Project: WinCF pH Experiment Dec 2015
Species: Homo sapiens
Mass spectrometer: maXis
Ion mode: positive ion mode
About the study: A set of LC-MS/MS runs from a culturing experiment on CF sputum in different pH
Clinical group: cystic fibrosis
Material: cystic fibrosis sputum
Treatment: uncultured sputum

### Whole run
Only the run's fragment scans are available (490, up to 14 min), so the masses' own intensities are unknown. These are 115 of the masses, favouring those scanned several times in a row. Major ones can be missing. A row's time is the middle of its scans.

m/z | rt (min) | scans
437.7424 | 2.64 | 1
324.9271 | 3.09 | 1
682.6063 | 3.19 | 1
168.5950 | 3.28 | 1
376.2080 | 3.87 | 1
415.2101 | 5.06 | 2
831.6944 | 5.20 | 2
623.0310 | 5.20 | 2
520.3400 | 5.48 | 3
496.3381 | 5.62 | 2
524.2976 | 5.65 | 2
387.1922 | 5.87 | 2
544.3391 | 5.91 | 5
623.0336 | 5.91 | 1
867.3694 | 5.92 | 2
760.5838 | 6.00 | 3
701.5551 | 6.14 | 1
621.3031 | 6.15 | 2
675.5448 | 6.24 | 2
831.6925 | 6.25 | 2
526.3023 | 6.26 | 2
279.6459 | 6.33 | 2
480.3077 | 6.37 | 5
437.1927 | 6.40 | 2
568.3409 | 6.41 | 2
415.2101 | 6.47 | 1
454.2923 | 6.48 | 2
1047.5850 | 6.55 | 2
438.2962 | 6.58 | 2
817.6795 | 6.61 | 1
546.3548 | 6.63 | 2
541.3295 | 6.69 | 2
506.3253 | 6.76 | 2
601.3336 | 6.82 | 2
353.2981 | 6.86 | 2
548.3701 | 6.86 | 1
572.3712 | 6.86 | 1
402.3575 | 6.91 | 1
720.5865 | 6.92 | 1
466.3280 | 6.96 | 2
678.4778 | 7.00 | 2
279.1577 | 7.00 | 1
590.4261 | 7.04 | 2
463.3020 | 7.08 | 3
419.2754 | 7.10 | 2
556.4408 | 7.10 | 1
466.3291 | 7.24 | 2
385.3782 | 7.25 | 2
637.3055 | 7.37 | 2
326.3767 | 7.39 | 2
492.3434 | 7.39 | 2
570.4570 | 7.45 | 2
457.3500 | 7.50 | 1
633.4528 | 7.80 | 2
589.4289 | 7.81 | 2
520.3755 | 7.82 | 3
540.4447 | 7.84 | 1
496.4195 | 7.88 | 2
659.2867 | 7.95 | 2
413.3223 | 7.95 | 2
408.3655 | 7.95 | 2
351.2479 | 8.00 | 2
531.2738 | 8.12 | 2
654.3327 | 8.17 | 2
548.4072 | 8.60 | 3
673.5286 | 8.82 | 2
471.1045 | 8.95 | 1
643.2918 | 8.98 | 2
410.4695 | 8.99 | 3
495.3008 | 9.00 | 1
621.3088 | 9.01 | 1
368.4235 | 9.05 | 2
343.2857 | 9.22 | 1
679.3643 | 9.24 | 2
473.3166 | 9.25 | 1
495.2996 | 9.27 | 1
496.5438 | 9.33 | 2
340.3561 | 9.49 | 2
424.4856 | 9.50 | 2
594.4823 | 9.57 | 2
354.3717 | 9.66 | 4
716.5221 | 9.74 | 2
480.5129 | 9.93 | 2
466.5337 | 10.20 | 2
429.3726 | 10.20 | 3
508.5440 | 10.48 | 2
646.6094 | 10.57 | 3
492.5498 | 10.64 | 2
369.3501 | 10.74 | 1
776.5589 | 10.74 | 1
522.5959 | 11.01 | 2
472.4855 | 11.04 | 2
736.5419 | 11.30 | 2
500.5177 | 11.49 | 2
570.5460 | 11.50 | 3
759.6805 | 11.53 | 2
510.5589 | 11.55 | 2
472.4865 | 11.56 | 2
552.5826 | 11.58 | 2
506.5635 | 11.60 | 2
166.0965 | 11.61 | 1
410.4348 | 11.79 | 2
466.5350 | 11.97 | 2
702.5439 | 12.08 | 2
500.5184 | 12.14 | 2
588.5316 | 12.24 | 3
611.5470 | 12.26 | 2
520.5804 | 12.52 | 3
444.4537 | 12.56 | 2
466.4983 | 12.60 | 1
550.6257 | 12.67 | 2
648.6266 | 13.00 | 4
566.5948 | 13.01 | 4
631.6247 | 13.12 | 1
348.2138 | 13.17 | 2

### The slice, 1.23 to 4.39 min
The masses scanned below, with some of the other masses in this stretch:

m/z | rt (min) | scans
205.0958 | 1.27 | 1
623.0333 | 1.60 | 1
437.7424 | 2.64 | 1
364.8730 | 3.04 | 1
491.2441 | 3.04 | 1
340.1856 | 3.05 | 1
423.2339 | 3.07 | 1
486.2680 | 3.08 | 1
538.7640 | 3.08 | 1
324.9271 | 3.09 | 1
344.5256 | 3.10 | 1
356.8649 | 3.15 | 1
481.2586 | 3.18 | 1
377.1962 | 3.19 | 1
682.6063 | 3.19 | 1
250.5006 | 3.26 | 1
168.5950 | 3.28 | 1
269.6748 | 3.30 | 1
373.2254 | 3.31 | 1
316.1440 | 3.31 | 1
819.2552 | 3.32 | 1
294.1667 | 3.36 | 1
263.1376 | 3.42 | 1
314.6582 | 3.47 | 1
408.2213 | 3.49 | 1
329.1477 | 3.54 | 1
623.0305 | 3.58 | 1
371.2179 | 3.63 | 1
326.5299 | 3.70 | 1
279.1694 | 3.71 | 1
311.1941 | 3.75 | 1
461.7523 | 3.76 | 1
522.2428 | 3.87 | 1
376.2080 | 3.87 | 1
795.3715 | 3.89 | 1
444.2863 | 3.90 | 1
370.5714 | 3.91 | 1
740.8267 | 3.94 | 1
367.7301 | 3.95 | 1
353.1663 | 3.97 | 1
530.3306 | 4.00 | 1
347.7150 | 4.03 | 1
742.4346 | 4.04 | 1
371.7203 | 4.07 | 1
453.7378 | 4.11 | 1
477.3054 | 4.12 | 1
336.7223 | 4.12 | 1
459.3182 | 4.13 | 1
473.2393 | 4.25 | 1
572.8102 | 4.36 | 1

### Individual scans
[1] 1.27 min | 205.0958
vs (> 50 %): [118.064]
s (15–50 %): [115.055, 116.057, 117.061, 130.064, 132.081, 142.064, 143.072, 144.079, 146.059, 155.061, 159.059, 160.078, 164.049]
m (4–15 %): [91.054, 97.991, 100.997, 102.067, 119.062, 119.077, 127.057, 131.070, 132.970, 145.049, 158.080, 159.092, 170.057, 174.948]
[M+H]+ of C11H12N2O2. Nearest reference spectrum Tryptophan, NC(Cc1c[nH]c2ccccc12)C(=O)O; the fit is partial, so an isomer is as likely.
Peak formulas, by exact mass: 91.054 C7H7+ | 115.055 C9H7+ (C2H6N2O2 lost) | 118.064 C8H8N+ (C3H5NO2 lost) | 130.064 C9H8N+ (C2H5NO2 lost) | 132.081 C9H10N+ (C2H3NO2 lost) | 142.064 C10H8N+ (CH5NO2 lost) | 143.072 C10H9N+• | 146.059 C9H8NO+ (C2H5NO lost) | 155.061 C10H7N2+ | 159.092 C10H11N2+ (CH2O2 lost)

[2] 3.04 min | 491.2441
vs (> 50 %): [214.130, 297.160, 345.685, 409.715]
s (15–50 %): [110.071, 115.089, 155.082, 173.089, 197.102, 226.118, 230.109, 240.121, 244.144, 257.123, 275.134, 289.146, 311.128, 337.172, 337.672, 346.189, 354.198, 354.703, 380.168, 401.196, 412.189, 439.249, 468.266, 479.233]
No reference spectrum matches. No formula scored well.

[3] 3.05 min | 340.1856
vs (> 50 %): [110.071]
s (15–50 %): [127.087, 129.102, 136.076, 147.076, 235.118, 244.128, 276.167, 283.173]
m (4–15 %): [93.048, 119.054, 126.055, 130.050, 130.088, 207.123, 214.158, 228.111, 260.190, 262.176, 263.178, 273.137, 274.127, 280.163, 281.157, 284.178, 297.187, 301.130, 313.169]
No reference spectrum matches. No formula scored well. By mass alone: 136.076 C8H10NO+, 130.050 C5H8NO3+, 127.087 C6H11N2O+, 126.055 C6H8NO2+.

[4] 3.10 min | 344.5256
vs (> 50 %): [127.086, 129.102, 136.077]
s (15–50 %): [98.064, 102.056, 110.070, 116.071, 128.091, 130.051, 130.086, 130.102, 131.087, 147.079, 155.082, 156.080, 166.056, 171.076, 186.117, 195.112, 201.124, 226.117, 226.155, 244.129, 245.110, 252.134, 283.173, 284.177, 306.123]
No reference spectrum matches. No formula scored well. By mass alone: 129.102 C6H13N2O+, 116.071 C5H10NO2+.

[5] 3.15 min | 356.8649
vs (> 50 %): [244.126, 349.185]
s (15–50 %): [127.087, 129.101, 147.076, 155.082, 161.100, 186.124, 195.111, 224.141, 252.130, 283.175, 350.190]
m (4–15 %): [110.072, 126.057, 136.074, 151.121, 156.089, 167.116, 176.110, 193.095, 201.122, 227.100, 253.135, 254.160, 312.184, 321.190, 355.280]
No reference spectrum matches. No formula scored well. By mass alone: 147.076 C5H11N2O3+, 127.087 C6H11N2O+.

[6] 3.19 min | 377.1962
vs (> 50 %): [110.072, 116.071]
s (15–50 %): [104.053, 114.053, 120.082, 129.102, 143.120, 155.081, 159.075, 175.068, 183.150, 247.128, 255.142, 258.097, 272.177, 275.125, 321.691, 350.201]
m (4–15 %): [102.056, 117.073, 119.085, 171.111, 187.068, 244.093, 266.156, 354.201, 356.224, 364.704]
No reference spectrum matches. No formula scored well. By mass alone: 129.102 C6H13N2O+, 119.085 C9H11+, 116.071 C5H10NO2+.

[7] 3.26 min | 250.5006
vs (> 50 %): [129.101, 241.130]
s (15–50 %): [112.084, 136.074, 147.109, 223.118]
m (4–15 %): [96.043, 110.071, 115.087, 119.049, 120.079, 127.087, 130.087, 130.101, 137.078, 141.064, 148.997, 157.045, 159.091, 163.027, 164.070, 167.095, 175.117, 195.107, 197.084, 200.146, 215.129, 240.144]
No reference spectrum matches. No formula scored well.

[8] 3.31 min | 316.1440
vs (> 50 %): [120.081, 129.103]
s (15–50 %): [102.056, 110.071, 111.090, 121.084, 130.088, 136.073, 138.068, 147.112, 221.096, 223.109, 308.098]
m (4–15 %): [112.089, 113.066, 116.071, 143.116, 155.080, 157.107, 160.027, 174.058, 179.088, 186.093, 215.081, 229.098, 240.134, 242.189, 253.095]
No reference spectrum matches. Candidate ion formulas, none certain: C17H19FN3O2+ 0.09. Mass differences fit C8H13NO5 to 113.066. By mass alone: 129.103 C6H13N2O+, 120.081 C8H10N+, 116.071 C5H10NO2+, 102.056 C4H8NO2+.

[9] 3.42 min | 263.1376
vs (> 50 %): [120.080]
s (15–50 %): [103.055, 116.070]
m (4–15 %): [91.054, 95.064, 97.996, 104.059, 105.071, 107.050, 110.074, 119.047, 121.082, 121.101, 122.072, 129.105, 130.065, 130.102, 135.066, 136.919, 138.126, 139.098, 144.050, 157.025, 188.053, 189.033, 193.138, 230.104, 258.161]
C14H19N2O3+; most likely C14H18N2O3 as [M+H]+. No structure assigned. Confidence 0.96. Likely class: Carboxylic acids and derivatives.
Peak formulas, by exact mass: 91.054 C7H7+ | 103.055 C8H7+ | 116.070 C5H10NO2+ | 120.080 C8H10N+ | 121.101 C9H13+ | 130.065 C9H8N+

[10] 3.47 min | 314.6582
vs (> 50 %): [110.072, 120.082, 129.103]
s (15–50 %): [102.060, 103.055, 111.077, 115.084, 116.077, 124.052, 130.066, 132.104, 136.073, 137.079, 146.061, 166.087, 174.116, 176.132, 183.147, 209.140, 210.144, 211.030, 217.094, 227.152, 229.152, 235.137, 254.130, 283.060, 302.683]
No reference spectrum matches. No formula scored well.

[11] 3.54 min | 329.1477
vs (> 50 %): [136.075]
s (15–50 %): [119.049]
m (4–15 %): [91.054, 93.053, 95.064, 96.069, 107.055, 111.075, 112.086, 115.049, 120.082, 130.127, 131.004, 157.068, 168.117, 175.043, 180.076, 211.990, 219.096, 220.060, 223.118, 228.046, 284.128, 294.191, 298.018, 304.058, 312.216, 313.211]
C18H21N2O4+; most likely C18H20N2O4 as [M+H]+. No structure assigned.

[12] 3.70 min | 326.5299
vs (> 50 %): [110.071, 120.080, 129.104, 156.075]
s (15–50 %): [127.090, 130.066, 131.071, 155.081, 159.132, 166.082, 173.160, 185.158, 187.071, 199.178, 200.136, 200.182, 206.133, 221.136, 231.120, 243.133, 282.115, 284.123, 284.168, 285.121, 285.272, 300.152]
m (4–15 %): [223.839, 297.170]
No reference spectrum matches. No formula scored well. By mass alone: 120.080 C8H10N+.

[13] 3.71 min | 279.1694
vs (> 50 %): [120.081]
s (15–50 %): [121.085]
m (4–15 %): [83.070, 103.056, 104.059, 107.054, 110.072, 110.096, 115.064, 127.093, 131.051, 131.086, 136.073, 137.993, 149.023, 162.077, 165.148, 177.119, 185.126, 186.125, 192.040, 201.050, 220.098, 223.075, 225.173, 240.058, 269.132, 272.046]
C15H23N2O3+; most likely C15H22N2O3 as [M+H]+. No structure assigned. Confidence 0.91.
Peak formulas, by exact mass: 110.096 C7H12N+ | 120.081 C8H10N+ | 131.086 C10H11+ | 149.023 C8H5O3+

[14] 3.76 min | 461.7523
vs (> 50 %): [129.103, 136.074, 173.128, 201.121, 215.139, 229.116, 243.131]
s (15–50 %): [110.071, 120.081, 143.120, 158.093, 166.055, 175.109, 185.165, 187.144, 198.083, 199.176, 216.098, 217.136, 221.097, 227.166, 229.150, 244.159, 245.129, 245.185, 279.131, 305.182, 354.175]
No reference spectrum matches. No formula scored well. By mass alone: 129.103 C6H13N2O+, 120.081 C8H10N+.

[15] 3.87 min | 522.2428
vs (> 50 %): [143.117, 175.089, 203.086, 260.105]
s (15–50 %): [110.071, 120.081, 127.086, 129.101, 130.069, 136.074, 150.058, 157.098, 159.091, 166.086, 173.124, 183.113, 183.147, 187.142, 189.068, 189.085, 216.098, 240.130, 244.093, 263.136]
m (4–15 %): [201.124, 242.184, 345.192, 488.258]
Ion formula probably C21H40N5O6S2+. Confidence 0.69.
Peak formulas, by exact mass: 110.071 C5H8N3+ | 120.081 C8H10N+ | 127.086 C6H11N2O+ | 129.101 C6H13N2O+ | 130.069 C6H12NS+ | 143.117 C7H15N2O+ | 150.058 C5H12NO2S+ | 157.098 C7H13N2O2+ | 159.091 C10H11N2+ | 166.086 C9H12NO2+ | 175.089 C7H15N2OS+ | 183.113 C9H15N2O2+ | 189.085 C7H13N2O4+ | 201.124 C9H17N2O3+ | 203.086 C16H11+ | 216.098 C8H14N3O4+ | 242.184 C12H24N3O2+

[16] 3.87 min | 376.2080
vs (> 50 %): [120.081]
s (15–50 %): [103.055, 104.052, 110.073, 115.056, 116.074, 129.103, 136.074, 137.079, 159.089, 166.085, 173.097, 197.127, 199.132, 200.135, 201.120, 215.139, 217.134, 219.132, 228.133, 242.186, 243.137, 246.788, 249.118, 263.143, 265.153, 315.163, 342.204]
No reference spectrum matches. No formula scored well. By mass alone: 129.103 C6H13N2O+, 120.081 C8H10N+.

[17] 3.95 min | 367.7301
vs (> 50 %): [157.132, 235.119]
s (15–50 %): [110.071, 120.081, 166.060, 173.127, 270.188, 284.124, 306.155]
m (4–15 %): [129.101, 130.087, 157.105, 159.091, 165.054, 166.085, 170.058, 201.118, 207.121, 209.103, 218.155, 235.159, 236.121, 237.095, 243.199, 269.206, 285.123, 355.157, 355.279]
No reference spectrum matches. No formula scored well. By mass alone: 159.091 C10H11N2+, 120.081 C8H10N+.

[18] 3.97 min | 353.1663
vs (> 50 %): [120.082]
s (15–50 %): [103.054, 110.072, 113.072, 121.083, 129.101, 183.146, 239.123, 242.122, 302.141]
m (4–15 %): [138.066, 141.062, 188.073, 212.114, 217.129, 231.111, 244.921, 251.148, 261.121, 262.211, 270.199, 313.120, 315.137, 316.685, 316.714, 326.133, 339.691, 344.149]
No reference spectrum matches. No formula scored well. By mass alone: 113.072 C5H9N2O+, 103.054 C8H7+.

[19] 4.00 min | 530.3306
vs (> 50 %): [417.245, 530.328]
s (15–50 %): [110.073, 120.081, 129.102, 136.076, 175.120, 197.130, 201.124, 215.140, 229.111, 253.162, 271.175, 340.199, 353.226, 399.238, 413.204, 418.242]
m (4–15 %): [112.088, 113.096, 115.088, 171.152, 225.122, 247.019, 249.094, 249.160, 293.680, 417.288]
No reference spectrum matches. No formula scored well. By mass alone: 136.076 C8H10NO+, 129.102 C6H13N2O+, 120.081 C8H10N+.

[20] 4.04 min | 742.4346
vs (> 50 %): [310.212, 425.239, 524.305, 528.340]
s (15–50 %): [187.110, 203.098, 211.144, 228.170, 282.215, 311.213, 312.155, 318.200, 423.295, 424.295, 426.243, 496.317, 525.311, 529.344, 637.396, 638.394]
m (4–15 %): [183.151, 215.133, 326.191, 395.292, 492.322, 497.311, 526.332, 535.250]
C34H60N7O11+; most likely C34H59N7O11 as [M+H]+. No structure assigned. Confidence 0.89.
Peak formulas, by exact mass: 211.144 C11H19N2O2+ | 228.170 C11H22N3O2+ | 310.212 C16H28N3O3+ | 497.311 C27H45O8+ | 535.250 C28H39O10+ | 637.396 C29H57N4O11+ | 638.394 C28H56N5O11+

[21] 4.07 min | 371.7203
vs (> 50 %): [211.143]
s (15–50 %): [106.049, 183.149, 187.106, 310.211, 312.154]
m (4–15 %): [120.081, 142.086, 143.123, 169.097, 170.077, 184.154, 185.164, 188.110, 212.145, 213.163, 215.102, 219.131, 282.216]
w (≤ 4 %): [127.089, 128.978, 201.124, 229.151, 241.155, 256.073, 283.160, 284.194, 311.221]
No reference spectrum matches. No formula scored well. By mass alone: 120.081 C8H10N+, 106.049 C3H8NO3+.

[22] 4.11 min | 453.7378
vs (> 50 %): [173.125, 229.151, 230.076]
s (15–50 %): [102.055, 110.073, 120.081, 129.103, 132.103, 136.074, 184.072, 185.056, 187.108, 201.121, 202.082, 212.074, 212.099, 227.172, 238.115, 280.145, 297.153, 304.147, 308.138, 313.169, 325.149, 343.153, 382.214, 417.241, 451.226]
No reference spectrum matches. No formula scored well. By mass alone: 129.103 C6H13N2O+, 120.081 C8H10N+, 102.055 C4H8NO2+.

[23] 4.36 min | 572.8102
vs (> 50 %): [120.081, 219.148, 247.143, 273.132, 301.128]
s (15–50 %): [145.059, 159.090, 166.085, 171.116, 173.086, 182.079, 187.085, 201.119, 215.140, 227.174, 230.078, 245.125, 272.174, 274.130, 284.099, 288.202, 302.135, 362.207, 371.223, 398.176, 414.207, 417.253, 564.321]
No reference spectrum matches. No formula scored well. By mass alone: 171.116 C13H15+, 145.059 C5H9N2O3+, 120.081 C8H10N+.

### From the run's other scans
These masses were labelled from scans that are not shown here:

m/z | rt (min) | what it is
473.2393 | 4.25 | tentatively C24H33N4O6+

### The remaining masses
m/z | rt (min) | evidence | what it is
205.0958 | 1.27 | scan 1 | tentatively Tryptophan or an isomer, C11H12N2O2 [M+H]+
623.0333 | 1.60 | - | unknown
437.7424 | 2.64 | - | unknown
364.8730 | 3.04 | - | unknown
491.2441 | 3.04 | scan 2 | unknown
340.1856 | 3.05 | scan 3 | unknown
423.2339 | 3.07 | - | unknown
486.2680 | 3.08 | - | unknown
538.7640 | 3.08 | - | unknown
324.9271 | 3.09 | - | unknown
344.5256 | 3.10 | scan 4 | unknown
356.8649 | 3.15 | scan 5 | unknown
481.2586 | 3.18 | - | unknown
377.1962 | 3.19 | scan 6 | unknown
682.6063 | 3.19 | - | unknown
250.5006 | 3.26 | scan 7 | unknown
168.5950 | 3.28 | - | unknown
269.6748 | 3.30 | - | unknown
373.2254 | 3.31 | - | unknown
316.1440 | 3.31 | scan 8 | unknown
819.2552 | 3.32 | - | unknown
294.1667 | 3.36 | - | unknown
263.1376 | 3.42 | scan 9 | probably C14H18N2O3 [M+H]+
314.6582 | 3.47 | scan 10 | unknown
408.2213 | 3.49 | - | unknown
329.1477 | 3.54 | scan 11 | probably C18H20N2O4 [M+H]+
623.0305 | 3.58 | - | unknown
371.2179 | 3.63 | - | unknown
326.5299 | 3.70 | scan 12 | unknown
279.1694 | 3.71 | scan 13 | probably C15H22N2O3 [M+H]+
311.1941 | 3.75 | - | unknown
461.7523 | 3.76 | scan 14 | unknown
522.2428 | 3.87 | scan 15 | tentatively C21H40N5O6S2+
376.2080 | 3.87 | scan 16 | unknown
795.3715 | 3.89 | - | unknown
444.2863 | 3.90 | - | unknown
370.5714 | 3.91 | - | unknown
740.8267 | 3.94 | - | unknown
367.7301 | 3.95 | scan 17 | unknown
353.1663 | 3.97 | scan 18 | unknown
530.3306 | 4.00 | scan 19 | unknown
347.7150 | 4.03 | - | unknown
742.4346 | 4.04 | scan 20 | probably C34H59N7O11 [M+H]+
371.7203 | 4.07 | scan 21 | unknown
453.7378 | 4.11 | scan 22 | unknown
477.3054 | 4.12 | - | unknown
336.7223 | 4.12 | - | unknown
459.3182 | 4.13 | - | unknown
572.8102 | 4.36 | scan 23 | unknown